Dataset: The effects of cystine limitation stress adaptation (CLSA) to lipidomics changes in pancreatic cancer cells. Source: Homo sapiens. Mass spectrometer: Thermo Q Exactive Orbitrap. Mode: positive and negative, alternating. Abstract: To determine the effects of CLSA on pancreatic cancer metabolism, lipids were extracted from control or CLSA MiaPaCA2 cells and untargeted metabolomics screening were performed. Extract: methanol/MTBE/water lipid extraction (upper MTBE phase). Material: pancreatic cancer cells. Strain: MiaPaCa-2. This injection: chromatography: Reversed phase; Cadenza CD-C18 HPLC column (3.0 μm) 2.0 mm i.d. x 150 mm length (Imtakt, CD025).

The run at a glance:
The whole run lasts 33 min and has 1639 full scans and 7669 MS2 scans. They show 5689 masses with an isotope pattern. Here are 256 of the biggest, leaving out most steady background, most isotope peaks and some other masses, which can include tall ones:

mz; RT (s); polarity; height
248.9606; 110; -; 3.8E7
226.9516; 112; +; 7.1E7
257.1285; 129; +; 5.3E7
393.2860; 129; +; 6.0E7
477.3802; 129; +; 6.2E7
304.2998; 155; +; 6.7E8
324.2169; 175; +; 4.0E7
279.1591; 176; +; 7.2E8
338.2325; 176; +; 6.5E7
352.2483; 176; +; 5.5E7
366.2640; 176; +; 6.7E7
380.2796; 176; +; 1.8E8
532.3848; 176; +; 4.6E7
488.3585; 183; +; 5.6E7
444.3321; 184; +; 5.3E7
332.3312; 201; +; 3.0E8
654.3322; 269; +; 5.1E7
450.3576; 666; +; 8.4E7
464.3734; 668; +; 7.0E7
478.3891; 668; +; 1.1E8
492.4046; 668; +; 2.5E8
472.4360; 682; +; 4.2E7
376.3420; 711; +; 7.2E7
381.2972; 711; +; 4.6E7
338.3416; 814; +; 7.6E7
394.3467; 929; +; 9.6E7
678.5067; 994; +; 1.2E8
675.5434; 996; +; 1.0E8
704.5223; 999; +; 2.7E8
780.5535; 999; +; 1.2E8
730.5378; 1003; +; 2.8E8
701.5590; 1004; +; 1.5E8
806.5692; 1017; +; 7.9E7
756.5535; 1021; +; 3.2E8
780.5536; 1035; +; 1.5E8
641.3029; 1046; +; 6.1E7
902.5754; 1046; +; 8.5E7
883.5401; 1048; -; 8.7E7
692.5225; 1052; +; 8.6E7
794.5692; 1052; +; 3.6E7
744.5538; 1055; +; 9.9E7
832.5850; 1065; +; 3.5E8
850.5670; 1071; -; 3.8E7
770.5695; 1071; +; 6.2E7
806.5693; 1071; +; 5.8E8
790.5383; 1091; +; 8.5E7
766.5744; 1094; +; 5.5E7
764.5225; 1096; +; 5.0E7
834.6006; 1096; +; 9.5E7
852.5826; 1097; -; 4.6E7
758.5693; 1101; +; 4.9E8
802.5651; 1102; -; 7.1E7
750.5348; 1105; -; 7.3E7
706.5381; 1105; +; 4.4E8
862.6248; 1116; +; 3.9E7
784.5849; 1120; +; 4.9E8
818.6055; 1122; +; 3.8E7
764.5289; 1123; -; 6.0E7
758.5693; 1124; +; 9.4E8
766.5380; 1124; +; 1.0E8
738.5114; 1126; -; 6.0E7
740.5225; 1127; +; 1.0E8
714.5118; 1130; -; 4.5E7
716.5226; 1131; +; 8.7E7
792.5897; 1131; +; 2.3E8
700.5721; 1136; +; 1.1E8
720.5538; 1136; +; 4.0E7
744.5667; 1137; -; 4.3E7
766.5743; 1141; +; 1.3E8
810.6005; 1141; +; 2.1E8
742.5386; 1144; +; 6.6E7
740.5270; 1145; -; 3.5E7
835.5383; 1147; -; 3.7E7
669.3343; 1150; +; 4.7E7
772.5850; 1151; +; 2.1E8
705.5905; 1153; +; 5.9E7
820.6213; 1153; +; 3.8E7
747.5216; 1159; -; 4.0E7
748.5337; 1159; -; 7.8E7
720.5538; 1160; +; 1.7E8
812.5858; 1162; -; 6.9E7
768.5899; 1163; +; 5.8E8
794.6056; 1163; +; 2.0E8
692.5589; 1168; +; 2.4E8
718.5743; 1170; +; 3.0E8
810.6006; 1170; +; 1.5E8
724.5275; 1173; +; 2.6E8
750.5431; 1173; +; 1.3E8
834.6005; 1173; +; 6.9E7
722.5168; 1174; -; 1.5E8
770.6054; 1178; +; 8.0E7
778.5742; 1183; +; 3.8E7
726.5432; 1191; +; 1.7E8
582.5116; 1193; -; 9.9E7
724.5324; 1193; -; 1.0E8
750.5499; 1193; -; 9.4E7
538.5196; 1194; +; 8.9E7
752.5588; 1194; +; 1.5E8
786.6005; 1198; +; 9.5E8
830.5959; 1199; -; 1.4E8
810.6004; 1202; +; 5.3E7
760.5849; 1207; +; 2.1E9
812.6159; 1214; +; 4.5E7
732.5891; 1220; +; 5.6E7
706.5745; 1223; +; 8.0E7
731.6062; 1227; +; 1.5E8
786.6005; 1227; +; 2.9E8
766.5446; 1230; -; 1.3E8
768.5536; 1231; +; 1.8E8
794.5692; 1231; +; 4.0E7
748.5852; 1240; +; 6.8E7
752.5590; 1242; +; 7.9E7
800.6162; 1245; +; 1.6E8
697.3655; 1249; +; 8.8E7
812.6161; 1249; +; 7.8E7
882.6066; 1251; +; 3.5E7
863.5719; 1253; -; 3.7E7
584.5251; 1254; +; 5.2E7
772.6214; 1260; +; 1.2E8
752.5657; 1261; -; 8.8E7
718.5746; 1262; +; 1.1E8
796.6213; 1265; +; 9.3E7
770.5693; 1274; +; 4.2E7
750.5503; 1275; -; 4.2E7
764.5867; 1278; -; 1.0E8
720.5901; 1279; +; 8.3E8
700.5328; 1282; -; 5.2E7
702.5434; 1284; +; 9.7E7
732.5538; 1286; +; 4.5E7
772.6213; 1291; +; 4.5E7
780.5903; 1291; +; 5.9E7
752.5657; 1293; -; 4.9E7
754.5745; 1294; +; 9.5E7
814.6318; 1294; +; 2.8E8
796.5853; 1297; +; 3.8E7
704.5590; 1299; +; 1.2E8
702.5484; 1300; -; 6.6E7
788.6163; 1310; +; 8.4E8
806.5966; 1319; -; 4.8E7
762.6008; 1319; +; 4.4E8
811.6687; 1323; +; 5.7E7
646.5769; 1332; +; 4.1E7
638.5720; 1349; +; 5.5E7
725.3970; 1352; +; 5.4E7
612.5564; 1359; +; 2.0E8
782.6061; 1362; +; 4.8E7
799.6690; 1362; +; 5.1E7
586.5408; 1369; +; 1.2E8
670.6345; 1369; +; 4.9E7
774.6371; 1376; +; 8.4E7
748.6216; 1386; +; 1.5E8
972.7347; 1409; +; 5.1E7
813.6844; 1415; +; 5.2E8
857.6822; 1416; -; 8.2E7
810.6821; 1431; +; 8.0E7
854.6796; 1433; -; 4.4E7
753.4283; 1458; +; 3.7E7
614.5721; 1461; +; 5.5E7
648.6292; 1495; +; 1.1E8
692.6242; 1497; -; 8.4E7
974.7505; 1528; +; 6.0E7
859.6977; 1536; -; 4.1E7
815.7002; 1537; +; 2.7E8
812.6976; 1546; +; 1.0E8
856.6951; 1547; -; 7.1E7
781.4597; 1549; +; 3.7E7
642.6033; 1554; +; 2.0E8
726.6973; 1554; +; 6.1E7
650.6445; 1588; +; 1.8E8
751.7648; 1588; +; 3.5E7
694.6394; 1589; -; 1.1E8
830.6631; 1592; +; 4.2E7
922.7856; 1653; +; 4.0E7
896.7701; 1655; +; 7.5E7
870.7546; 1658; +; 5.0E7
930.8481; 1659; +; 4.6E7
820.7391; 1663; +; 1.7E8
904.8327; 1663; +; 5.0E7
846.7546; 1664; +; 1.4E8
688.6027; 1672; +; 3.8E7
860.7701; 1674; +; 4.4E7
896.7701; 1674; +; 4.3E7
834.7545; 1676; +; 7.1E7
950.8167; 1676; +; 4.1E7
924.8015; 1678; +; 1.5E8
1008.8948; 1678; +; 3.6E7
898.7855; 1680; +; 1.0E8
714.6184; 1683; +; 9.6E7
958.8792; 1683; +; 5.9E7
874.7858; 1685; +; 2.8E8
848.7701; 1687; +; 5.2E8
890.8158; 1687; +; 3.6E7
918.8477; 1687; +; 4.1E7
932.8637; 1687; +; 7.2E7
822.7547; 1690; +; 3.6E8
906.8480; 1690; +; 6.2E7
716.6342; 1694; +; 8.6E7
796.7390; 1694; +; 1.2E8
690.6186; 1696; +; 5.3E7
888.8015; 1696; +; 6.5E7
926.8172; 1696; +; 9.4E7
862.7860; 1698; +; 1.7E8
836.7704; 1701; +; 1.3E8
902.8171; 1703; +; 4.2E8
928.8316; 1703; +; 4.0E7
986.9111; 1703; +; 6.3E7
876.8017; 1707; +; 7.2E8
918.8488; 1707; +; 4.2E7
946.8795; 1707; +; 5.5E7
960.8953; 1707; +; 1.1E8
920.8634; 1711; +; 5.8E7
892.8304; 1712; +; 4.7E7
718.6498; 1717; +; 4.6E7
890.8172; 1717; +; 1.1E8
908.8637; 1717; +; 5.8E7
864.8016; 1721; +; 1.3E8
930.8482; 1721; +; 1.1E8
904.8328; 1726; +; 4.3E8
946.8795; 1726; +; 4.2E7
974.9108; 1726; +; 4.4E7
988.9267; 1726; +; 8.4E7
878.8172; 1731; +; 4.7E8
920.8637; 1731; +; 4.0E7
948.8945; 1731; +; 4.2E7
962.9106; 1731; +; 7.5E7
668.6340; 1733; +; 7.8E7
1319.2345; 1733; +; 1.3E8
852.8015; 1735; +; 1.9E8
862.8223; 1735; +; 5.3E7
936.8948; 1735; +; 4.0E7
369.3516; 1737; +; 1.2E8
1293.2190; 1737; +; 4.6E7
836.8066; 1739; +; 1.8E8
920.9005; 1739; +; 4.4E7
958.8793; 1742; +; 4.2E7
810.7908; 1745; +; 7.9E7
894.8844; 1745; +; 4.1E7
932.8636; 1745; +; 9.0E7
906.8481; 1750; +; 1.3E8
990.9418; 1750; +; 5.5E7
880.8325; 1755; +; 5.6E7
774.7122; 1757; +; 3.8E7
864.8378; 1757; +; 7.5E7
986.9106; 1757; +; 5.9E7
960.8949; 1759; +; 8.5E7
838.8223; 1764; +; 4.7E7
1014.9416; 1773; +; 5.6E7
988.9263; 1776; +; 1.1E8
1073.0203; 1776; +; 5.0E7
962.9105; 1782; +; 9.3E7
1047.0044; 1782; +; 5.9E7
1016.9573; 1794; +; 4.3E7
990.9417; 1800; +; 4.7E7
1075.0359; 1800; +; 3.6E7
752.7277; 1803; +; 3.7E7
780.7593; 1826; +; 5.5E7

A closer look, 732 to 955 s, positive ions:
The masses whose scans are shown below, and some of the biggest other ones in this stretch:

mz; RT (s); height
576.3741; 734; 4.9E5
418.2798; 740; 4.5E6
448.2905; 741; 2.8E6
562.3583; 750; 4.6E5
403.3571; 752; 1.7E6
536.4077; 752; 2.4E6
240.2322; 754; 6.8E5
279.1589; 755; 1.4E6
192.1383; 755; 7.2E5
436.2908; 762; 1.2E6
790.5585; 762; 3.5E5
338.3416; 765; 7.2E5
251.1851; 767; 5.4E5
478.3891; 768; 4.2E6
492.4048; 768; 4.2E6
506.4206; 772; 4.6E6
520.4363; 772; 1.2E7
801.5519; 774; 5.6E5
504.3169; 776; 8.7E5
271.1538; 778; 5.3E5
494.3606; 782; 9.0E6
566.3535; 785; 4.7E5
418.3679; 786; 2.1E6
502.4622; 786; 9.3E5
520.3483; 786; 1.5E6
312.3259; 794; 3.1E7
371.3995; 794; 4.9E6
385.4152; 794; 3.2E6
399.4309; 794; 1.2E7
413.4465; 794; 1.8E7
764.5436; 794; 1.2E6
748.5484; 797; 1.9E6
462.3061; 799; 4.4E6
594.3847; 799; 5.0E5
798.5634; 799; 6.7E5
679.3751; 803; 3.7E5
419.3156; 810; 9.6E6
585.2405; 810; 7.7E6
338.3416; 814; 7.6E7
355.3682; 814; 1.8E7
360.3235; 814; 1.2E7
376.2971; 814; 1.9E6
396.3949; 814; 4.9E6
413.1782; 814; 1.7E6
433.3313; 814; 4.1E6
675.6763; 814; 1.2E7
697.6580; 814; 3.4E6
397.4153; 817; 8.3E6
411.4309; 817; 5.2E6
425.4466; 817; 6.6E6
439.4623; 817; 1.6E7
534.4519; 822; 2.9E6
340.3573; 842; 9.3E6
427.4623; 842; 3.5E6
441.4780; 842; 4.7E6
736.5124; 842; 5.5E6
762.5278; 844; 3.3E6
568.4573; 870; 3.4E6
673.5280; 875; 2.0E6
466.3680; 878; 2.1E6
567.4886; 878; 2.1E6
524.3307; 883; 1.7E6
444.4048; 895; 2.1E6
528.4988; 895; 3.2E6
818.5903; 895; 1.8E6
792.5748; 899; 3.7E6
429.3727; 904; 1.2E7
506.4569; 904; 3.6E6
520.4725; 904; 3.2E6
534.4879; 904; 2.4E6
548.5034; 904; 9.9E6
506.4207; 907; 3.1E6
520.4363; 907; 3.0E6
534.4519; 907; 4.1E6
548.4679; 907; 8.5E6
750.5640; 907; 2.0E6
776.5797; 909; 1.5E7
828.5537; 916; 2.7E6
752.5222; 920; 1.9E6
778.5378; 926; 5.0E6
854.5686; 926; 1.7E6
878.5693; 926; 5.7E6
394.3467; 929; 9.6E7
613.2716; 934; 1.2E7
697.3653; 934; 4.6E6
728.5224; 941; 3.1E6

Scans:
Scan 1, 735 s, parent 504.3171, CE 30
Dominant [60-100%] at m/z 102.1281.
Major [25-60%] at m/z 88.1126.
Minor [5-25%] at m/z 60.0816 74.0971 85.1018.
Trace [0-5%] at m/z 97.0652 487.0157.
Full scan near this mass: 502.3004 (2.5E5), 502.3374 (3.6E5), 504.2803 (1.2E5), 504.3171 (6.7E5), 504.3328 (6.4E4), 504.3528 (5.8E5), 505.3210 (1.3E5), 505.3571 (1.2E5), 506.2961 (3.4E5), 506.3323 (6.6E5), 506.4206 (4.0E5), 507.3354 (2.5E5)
By mass alone: 102.1281 C6H16N+, 88.1126 C5H14N+, 85.1018 C6H13+, 74.0971 C4H12N+, 60.0816 C3H10N+. Ranked ion formulas (unconfirmed): C25H46NO9+, score 0.89. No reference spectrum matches. The spectrum may be mixed.

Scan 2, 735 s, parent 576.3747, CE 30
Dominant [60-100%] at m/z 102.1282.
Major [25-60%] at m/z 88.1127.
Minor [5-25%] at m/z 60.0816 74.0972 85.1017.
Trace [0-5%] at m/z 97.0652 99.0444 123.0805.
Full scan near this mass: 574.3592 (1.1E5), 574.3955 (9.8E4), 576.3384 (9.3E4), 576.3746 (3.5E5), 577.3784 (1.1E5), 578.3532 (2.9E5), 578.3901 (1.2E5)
Ranked ion formulas (unconfirmed): C29H54NO10+, score 0.90. Assuming C29H54NO10+: assigned ions: 123.0805 C8H11O+, 99.0444 C5H7O2+, 97.0652 C6H9O+, 85.1017 C6H13+. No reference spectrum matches.

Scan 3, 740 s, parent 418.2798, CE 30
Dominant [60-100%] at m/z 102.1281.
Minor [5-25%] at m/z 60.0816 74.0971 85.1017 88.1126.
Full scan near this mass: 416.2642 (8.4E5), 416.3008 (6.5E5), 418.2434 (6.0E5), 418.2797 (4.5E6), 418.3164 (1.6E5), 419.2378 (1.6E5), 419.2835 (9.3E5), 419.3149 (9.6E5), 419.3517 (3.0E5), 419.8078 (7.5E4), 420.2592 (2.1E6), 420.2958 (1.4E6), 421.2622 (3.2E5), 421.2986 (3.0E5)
Best ion formula, uncertain: C21H40NO7+. This spectrum alone may not be enough to confirm it. Estimated probability 0.59.
Assigned peaks: 85.1017 = C6H13+

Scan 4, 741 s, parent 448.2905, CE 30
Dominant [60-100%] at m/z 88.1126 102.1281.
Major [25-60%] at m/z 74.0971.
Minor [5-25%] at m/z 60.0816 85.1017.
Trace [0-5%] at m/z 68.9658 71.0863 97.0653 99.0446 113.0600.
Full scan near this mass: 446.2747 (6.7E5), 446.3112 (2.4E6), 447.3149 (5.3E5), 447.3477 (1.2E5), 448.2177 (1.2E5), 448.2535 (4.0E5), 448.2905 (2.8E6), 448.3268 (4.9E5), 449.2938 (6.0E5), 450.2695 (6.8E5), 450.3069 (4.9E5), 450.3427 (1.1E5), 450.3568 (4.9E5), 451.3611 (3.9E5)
By mass alone: 102.1281 C6H16N+, 88.1126 C5H14N+, 85.1017 C6H13+, 74.0971 C4H12N+, 60.0816 C3H10N+. Ranked ion formulas (unconfirmed): C22H42NO8+, score 0.89. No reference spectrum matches.

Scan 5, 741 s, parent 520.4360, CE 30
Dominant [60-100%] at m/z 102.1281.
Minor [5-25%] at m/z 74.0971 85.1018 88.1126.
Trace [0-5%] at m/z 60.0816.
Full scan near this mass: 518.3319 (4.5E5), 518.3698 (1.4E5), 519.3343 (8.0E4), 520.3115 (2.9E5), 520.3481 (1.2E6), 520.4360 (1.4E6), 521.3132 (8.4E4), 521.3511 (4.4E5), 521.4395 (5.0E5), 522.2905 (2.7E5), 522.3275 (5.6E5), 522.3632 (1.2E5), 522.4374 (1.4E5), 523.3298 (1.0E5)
Ranked ion formulas (unconfirmed): C32H58NO4+, score 0.95. Assuming C32H58NO4+: assigned ions: 102.1281 C6H16N+, 88.1126 C5H14N+, 85.1018 C6H13+, 74.0971 C4H12N+, 60.0816 C3H10N+. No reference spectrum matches. The spectrum may be mixed.

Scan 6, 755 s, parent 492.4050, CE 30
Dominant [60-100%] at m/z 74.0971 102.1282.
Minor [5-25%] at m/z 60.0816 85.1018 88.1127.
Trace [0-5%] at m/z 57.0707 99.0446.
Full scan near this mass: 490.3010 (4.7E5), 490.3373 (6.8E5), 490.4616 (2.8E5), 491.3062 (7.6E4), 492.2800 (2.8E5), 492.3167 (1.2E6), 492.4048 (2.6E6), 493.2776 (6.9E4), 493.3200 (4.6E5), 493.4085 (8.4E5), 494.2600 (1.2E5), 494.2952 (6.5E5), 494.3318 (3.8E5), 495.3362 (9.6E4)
Best ion formula, uncertain: C30H54NO4+. Estimated probability 0.74.
Assigned peaks: 85.1018 = C6H13+

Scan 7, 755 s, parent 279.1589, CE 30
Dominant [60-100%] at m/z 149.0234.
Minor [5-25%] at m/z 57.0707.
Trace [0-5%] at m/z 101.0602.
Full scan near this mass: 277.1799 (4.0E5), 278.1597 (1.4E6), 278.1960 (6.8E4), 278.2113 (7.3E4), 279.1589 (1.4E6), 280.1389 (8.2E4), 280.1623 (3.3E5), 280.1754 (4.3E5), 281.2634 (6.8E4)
C16H23O4+; most likely C16H22O4 as [M+H]+. No structure assigned. Estimated probability 0.99.
Assigned peaks: 149.0234 = C8H5O3+ (loss of C8H18O); 57.0707 = C4H9+

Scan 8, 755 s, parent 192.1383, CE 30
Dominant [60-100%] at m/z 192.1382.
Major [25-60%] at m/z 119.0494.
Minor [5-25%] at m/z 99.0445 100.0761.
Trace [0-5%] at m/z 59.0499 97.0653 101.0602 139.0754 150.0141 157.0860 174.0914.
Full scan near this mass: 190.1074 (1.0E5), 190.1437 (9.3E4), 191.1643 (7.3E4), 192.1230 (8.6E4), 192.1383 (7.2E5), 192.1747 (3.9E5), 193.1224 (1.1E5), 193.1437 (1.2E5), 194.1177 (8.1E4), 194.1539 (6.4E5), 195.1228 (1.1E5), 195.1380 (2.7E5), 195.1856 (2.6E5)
[M+H]+ of C12H17NO, probably DEET, CCN(CC)C(=O)c1cccc(C)c1. Estimated probability 0.76. Likely class: Benzene and substituted derivatives.
Chance of each structure for C12H17NO [M+H]+: DEET, CCN(CC)C(=O)c1cccc(C)c1 (76%); N,N-diethyl-4-methylbenzamide, CCN(CC)C(=O)c1ccc(C)cc1 (4%); other (20%)
Assigned peaks: 192.1382 = C12H18NO+ (precursor); 119.0494 = C8H7O+ (loss of C4H11N); 100.0761 = C5H10NO+ (loss of C7H8); 97.0653 = C6H9O+ (loss of C6H9N); 59.0499 = C3H7O+ (loss of C9H11N)

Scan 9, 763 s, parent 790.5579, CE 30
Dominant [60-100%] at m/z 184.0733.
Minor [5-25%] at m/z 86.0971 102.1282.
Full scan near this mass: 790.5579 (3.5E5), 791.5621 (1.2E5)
C42H81NO10P+; most likely C42H80NO10P as [M+H]+. No structure assigned. Estimated probability 0.93.
Assigned peaks: 184.0733 = C5H15NO4P+; 102.1282 = C6H16N+; 86.0971 = C5H12N+

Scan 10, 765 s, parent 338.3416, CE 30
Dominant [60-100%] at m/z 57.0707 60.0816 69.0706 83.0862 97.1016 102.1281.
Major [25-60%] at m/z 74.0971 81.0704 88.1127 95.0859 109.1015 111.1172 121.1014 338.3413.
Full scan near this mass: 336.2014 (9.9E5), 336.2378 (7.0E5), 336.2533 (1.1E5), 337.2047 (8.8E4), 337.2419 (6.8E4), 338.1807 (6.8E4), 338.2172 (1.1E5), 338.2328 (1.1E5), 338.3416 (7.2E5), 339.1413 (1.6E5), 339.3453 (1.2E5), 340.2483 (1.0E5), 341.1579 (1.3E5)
[M+H]+ of C22H43NO. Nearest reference: FA 22:1 amide; the fit is partial.
Assigned peaks: 338.3413 = C22H44NO+ (precursor); 121.1014 = C9H13+; 111.1172 = C8H15+; 109.1015 = C8H13+; 97.1016 = C7H13+; 95.0859 = C7H11+; 83.0862 = C6H11+; 81.0704 = C6H9+; 69.0706 = C5H9+; 57.0707 = C4H9+

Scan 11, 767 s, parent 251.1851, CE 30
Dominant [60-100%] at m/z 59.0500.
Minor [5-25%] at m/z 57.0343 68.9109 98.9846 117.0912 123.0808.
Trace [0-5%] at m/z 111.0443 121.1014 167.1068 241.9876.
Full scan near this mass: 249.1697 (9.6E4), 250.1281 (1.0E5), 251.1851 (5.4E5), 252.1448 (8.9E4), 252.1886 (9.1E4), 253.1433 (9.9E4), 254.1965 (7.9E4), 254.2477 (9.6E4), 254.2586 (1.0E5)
[M+H]+ of C12H26O5; a weak lead is Tetrapropylene glycol, CC(O)COC(C)COC(C)COC(C)CO or something close to it. Estimated probability 0.51. Likely class: Organooxygen compounds.
Chance of each structure for C12H26O5 [M+H]+: Tetrapropylene glycol, CC(O)COC(C)COC(C)COC(C)CO (32%); CC(O)COCC(C)OC(C)COCC(C)O (7%); 1-[2-[2-(2-hydroxypropoxy)propoxy]propoxy]propan-2-ol, CC(O)COCC(C)OCC(C)OCC(C)O (6%); 3-[3-[3-(3-hydroxypropoxy)propoxy]propoxy]propan-1-ol, OCCCOCCCOCCCOCCCO (4%); other (51%)
Assigned peaks: 167.1068 = C10H15O2+; 123.0808 = C8H11O+; 117.0912 = C6H13O2+ (loss of C6H14O3); 59.0500 = C3H7O+ (loss of C9H20O4); 57.0343 = C3H5O+

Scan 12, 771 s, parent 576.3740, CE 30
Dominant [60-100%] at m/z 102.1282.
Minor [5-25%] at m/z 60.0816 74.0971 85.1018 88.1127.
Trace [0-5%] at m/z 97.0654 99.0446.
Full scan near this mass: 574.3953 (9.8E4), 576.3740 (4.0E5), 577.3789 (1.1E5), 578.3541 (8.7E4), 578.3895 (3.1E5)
Ranked ion formulas (unconfirmed): C29H54NO10+, score 0.87. Assuming C29H54NO10+: assigned ions: 99.0446 C5H7O2+, 85.1018 C6H13+. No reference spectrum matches.

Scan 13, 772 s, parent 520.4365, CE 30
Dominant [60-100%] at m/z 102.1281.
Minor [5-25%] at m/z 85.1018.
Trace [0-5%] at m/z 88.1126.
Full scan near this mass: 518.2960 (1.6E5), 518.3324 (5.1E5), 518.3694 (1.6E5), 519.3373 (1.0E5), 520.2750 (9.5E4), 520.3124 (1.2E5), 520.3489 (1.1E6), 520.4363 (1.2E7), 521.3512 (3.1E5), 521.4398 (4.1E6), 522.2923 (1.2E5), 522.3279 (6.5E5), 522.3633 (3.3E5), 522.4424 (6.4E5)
Level 4: C32H58NO4+.
Assigned peaks: 102.1281 = C6H16N+; 85.1018 = C6H13+

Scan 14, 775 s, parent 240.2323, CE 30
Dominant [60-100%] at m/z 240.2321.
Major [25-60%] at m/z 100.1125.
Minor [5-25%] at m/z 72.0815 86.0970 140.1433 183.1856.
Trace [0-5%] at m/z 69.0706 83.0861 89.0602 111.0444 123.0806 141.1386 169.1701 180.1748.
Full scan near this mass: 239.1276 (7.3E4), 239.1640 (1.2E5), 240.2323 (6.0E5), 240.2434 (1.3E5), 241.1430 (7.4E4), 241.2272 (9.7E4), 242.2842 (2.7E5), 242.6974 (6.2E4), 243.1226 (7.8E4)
C15H30NO+; most likely C15H29NO as [M+H]+. No structure assigned. Estimated probability 0.75.
Assigned peaks: 240.2321 = C15H30NO+ (precursor); 180.1748 = C12H22N+ (loss of C3H8O); 140.1433 = C9H18N+ (loss of C6H12O); 123.0806 = C8H11O+; 100.1125 = C6H14N+ (loss of C9H16O); 86.0970 = C5H12N+ (loss of C10H18O); 83.0861 = C6H11+ (loss of C9H19NO); 72.0815 = C4H10N+ (loss of C11H20O); 69.0706 = C5H9+ (loss of C10H21NO)

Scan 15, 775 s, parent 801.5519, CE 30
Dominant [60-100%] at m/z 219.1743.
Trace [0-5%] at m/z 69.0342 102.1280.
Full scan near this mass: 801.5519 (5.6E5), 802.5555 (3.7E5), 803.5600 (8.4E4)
[M+NH4]+ of C48H69N3O6; best candidate, uncertain: Irganox 3114, CC(C)(C)c1cc(Cn2c(=O)n(Cc3cc(C(C)(C)C)c(O)c(C(C)(C)C)c3)c(=O)n(Cc3cc(C(C)(C)C)c(O)c(C(C)(C)C)c3)c2=O)cc(C(C)(C)C)c1O. Estimated probability 0.53.
Chance of each structure for C48H69N3O6 [M+NH4]+: Irganox 3114, CC(C)(C)c1cc(Cn2c(=O)n(Cc3cc(C(C)(C)C)c(O)c(C(C)(C)C)c3)c(=O)n(Cc3cc(C(C)(C)C)c(O)c(C(C)(C)C)c3)c2=O)cc(C(C)(C)C)c1O (53%); other (47%)
Assigned peaks: 219.1743 = C15H23O+

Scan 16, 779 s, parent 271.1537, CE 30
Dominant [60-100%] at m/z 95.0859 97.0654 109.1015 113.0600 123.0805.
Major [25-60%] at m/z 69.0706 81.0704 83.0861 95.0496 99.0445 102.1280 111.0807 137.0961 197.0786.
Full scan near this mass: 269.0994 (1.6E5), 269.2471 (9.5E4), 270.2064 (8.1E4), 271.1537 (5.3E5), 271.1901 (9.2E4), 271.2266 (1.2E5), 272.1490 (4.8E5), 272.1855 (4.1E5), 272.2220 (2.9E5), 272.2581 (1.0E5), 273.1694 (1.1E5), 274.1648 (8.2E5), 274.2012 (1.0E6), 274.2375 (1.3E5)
C14H23O5+; most likely C14H22O5 as [M+H]+. No structure assigned. Estimated probability 0.75.
Assigned peaks: 137.0961 = C9H13O+ (loss of C5H10O4); 123.0805 = C8H11O+ (loss of C6H12O4); 113.0600 = C6H9O2+ (loss of C8H14O3); 111.0807 = C7H11O+ (loss of C7H12O4); 109.1015 = C8H13+ (loss of C6H10O5); 99.0445 = C5H7O2+ (loss of C9H16O3); 97.0654 = C6H9O+ (loss of C8H14O4); 95.0859 = C7H11+ (loss of C7H12O5); 95.0496 = C6H7O+ (loss of C8H16O4); 83.0861 = C6H11+ (loss of C8H12O5); 81.0704 = C6H9+ (loss of C8H14O5); 69.0706 = C5H9+

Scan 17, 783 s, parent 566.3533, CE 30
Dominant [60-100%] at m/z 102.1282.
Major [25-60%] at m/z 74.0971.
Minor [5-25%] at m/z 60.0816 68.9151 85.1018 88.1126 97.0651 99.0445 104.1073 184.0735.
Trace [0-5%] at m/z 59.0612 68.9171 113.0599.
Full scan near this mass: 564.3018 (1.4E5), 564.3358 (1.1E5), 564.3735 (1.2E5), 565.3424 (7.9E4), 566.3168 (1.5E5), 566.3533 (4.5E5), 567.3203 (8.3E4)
Ranked ion formulas (unconfirmed): C27H52NO11+, score 0.70. Assuming C27H52NO11+: peaks explained: 99.0445 C5H7O2+, 97.0651 C6H9O+, 85.1018 C6H13+. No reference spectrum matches.

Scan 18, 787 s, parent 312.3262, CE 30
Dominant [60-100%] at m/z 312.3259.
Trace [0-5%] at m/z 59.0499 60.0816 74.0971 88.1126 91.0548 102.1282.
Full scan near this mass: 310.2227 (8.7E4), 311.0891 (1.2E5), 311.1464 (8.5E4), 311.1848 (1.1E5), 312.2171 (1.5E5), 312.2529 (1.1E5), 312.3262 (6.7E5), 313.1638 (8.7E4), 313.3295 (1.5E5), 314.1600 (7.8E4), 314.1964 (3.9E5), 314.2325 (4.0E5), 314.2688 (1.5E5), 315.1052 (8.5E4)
Ion formula C20H42NO+; adduct and structure open. Estimated probability 0.93.
Assigned peaks: 312.3259 = C20H42NO+ (precursor); 102.1282 = C6H16N+; 88.1126 = C5H14N+; 74.0971 = C4H12N+; 60.0816 = C3H10N+; 59.0499 = C3H7O+

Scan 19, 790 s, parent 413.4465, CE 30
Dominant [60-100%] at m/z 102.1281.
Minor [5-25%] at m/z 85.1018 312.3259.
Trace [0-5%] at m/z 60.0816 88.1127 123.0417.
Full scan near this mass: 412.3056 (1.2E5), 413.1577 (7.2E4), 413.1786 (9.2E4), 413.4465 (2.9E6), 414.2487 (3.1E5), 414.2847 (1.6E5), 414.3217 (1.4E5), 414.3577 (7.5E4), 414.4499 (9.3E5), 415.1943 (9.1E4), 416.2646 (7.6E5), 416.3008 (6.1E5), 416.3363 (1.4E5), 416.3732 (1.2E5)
Best formula C26H56N2O as [M+H]+; not identified further.
Assigned peaks: 312.3259 = C20H42NO+ (loss of C6H15N); 102.1281 = C6H16N+; 85.1018 = C6H13+; 60.0816 = C3H10N+

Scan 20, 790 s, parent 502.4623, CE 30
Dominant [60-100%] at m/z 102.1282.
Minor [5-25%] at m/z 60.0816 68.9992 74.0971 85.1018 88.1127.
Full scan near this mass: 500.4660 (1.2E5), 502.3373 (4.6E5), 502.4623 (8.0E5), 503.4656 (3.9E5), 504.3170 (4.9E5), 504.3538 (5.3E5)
Ion C33H60NO2+; neutral C33H59NO2, RDBE 5; structure open.
Assigned peaks: 102.1282 = C6H16N+; 88.1127 = C5H14N+; 85.1018 = C6H13+; 74.0971 = C4H12N+; 60.0816 = C3H10N+

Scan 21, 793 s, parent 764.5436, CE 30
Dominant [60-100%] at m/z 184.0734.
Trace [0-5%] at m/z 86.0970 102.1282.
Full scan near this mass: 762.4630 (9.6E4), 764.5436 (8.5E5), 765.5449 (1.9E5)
Best ion formula, uncertain: C40H79NO10P+. Estimated probability 0.59.
Assigned peaks: 184.0734 = C5H15NO4P+; 86.0970 = C5H12N+

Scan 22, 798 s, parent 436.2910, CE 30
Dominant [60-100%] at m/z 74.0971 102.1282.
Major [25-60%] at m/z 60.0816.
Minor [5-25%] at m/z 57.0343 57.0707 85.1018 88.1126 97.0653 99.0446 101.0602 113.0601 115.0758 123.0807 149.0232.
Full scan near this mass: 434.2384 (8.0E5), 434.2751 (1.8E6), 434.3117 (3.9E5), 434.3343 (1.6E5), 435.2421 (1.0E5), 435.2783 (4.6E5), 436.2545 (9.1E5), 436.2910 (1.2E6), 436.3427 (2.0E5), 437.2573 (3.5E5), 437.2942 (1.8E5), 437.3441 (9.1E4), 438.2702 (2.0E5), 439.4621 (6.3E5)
Ranked ion formulas (unconfirmed): C21H42NO8+, score 0.88. Assuming C21H42NO8+: peaks explained: 149.0232 C8H5O3+, 123.0807 C8H11O+, 115.0758 C6H11O2+, 113.0601 C6H9O2+, 101.0602 C5H9O2+, 99.0446 C5H7O2+, 97.0653 C6H9O+, 85.1018 C6H13+, 57.0707 C4H9+, 57.0343 C3H5O+. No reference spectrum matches.

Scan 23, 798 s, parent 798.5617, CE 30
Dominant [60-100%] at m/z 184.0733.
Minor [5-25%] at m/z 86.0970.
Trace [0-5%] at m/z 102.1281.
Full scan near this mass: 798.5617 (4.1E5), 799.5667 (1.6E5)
[M+H]+ of PC 36:4;O, C44H80NO9P. Estimated probability 0.98.
Assigned peaks: 184.0733 = C5H15NO4P+; 102.1281 = C6H16N+; 86.0970 = C5H12N+

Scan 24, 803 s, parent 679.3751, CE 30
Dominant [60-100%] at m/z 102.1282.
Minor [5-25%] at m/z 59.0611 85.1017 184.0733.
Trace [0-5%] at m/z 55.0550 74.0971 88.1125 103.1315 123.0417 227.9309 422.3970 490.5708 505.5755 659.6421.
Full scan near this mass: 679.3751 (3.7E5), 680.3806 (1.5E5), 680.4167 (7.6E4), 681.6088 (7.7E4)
By mass alone: 102.1282 C6H16N+, 85.1017 C6H13+, 59.0611 C2H7N2+. No formula scored well. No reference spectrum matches.

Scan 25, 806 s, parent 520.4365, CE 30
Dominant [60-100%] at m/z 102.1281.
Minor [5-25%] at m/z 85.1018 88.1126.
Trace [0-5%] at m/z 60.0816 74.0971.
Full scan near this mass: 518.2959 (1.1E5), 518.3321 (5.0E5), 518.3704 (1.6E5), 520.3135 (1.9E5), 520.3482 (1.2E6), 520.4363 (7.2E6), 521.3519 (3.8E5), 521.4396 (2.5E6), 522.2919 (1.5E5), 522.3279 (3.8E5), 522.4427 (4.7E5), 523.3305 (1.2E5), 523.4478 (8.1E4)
Level 4: C32H58NO4+.
Assigned peaks: 102.1281 = C6H16N+; 88.1126 = C5H14N+; 85.1018 = C6H13+

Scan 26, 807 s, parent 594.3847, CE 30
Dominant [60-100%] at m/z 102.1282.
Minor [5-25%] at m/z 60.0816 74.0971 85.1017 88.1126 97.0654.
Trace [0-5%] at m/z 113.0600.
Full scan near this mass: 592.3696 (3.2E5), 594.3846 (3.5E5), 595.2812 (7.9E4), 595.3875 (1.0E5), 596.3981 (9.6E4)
By mass alone: 102.1282 C6H16N+, 97.0654 C6H9O+, 88.1126 C5H14N+, 85.1017 C6H13+, 74.0971 C4H12N+, 60.0816 C3H10N+. No formula scored well. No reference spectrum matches.

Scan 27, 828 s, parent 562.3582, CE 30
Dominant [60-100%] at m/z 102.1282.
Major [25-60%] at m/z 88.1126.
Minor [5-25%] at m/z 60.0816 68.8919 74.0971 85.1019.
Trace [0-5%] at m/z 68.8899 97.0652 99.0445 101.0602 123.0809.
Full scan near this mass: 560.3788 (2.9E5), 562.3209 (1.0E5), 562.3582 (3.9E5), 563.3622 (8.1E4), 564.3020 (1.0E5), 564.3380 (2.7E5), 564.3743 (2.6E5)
By mass alone: 102.1282 C6H16N+, 88.1126 C5H14N+, 85.1019 C6H13+, 74.0971 C4H12N+, 60.0816 C3H10N+. Ranked ion formulas (unconfirmed): C28H52NO10+, score 0.80. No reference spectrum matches.

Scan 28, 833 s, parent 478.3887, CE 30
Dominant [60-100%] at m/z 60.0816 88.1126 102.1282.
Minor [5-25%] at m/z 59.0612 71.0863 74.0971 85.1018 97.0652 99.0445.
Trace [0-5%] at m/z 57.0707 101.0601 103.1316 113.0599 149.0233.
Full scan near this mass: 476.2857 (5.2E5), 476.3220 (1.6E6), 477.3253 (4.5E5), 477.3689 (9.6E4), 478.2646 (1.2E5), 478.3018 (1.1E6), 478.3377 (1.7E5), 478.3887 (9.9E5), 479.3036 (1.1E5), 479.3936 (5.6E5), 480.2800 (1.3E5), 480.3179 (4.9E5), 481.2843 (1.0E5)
Best ion formula, uncertain: C29H52NO4+. Estimated probability 0.84. The spectrum may be mixed.
Assigned peaks: 149.0233 = C8H5O3+; 101.0601 = C5H9O2+; 99.0445 = C5H7O2+; 97.0652 = C6H9O+; 85.1018 = C6H13+; 71.0863 = C5H11+; 57.0707 = C4H9+

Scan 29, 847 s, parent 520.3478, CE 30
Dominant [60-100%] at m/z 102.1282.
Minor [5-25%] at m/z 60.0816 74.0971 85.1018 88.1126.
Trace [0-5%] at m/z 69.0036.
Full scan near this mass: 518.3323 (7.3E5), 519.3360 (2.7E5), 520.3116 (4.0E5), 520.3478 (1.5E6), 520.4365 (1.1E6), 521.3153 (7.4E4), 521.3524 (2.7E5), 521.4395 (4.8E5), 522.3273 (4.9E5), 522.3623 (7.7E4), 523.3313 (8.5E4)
By mass alone: 102.1282 C6H16N+, 88.1126 C5H14N+, 85.1018 C6H13+, 74.0971 C4H12N+, 60.0816 C3H10N+. Ranked ion formulas (unconfirmed): C26H50NO9+, score 0.88. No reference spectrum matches.

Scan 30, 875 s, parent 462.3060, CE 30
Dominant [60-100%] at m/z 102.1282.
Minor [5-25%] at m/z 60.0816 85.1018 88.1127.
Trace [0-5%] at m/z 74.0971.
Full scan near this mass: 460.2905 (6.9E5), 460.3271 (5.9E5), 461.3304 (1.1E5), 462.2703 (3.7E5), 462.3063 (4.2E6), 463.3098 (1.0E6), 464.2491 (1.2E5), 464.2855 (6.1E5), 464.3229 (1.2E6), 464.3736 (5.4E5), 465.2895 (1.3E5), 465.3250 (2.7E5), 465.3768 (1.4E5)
By mass alone: 102.1282 C6H16N+, 88.1127 C5H14N+, 85.1018 C6H13+, 60.0816 C3H10N+. Ranked ion formulas (unconfirmed): C23H44NO8+, score 0.88. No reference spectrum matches.

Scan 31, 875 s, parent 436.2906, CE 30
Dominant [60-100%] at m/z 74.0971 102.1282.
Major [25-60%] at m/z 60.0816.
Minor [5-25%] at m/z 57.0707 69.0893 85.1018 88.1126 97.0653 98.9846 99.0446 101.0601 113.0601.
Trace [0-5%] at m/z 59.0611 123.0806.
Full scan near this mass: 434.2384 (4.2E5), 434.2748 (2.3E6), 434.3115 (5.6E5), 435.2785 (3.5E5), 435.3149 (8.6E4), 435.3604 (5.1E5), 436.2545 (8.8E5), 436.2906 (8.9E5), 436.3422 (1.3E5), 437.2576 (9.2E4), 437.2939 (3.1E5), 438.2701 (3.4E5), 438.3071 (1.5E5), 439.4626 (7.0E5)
Ranked ion formulas (unconfirmed): C21H42NO8+, score 0.82. Assuming C21H42NO8+: assigned ions: 123.0806 C8H11O+, 113.0601 C6H9O2+, 101.0601 C5H9O2+, 99.0446 C5H7O2+, 97.0653 C6H9O+, 85.1018 C6H13+, 57.0707 C4H9+. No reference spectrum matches. The spectrum may be mixed.

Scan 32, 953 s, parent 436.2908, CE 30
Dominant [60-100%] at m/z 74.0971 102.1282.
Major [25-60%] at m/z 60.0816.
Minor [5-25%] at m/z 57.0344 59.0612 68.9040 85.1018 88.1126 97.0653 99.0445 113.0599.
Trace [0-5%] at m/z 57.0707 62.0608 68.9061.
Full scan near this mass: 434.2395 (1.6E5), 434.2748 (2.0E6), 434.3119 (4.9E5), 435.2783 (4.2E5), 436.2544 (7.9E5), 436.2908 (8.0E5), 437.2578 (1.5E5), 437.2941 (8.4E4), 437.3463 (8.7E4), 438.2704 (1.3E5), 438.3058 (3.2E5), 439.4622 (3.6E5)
Ranked ion formulas (unconfirmed): C21H42NO8+, score 0.85. Assuming C21H42NO8+: assigned product ions: 113.0599 C6H9O2+, 99.0445 C5H7O2+, 97.0653 C6H9O+, 85.1018 C6H13+, 57.0707 C4H9+, 57.0344 C3H5O+. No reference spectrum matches.

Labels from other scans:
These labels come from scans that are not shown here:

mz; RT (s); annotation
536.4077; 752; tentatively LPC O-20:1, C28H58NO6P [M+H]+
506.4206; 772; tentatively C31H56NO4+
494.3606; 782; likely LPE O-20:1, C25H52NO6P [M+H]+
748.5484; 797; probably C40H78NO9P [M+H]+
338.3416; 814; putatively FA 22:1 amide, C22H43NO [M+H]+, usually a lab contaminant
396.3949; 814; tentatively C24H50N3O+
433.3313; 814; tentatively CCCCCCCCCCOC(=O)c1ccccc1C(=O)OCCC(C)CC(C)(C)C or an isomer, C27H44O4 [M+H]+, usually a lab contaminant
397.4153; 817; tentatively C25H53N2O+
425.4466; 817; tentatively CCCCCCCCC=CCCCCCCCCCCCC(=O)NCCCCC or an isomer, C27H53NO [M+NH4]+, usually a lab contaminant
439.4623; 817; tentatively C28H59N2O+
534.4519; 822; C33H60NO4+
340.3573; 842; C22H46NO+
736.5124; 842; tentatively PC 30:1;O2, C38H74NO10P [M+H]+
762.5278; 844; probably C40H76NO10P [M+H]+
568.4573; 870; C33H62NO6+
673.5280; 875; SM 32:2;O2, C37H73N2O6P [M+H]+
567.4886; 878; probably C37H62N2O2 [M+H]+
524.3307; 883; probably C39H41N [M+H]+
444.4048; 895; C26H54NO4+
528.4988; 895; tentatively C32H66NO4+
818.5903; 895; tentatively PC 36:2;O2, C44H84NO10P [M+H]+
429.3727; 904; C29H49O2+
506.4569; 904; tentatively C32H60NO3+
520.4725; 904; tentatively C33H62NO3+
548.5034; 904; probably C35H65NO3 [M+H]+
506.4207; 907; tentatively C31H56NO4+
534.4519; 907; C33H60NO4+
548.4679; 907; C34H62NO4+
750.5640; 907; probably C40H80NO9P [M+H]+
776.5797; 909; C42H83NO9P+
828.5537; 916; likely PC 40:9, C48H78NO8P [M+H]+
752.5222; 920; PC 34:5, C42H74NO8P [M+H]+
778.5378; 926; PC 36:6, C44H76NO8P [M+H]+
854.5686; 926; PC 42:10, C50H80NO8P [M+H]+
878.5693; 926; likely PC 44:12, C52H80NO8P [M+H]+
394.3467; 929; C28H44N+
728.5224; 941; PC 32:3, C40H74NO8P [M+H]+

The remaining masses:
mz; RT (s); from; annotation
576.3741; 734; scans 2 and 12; unknown
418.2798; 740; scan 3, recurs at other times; tentatively C21H40NO7+ (perhaps background, or a peak's tail)
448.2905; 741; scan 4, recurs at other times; unknown (perhaps background, or a peak's tail)
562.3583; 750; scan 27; unknown
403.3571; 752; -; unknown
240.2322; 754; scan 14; probably C15H29NO [M+H]+
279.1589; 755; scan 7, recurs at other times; probably C16H22O4 [M+H]+ (perhaps background, or a peak's tail)
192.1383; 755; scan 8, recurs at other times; likely DEET, C12H17NO [M+H]+ (perhaps background, or a peak's tail)
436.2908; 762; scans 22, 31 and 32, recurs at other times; unknown (perhaps background, or a peak's tail)
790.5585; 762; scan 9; probably C42H80NO10P [M+H]+
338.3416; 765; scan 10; tentatively FA 22:1 amide or an isomer, C22H43NO [M+H]+, usually a lab contaminant
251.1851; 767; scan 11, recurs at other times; tentatively Tetrapropylene glycol or an isomer, C12H26O5 [M+H]+, usually a lab contaminant (perhaps background, or a peak's tail)
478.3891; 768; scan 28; tentatively C29H52NO4+ (the spectrum may be mixed)
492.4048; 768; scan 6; tentatively C30H54NO4+
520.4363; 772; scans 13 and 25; C32H58NO4+
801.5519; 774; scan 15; tentatively Irganox 3114, C48H69N3O6 [M+NH4]+, usually a lab contaminant
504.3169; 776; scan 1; unknown
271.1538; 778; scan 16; probably C14H22O5 [M+H]+
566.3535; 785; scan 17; unknown
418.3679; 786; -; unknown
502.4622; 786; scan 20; C33H60NO2+
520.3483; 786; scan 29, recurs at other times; unknown (perhaps background, or a peak's tail)
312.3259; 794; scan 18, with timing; C20H42NO+, probably an in-source fragment of the molecule that gives 413.4465 (C26H56N2O)
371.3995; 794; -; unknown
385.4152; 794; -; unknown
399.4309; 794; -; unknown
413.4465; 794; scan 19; probably C26H56N2O [M+H]+
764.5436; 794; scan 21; tentatively C40H79NO10P+
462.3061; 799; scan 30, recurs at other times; unknown (perhaps background, or a peak's tail)
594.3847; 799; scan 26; unknown
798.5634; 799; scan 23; PC 36:4;O, C44H80NO9P [M+H]+
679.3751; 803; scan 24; unknown
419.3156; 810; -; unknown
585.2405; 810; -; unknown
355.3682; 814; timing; probably [M+NH4]+ of the molecule that gives 338.3416 (putatively FA 22:1 amide), usually a lab contaminant
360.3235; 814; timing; probably [M+Na]+ of the molecule that gives 338.3416 (putatively FA 22:1 amide), usually a lab contaminant
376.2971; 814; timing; probably [M+K]+ of the molecule that gives 338.3416 (putatively FA 22:1 amide), usually a lab contaminant
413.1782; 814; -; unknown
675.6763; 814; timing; probably [2M+H]+ of the molecule that gives 338.3416 (putatively FA 22:1 amide), usually a lab contaminant
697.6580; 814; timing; probably [2M+Na]+ of the molecule that gives 338.3416 (putatively FA 22:1 amide), usually a lab contaminant
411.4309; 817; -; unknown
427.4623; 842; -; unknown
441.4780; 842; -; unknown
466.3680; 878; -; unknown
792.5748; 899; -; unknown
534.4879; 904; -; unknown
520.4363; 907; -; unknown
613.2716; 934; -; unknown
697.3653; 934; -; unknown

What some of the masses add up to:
- At 794 s, 2 masses probably come from one molecule, C26H56N2O: 413.4465 [M+H]+ and 312.3259 fragment.
- At 814 s, 6 masses probably come from one molecule, putatively FA 22:1 amide (C22H43NO), usually a lab contaminant: 338.3416 [M+H]+, 360.3235 [M+Na]+, 355.3682 [M+NH4]+, 376.2971 [M+K]+, 675.6763 [2M+H]+ and 697.6580 [2M+Na]+.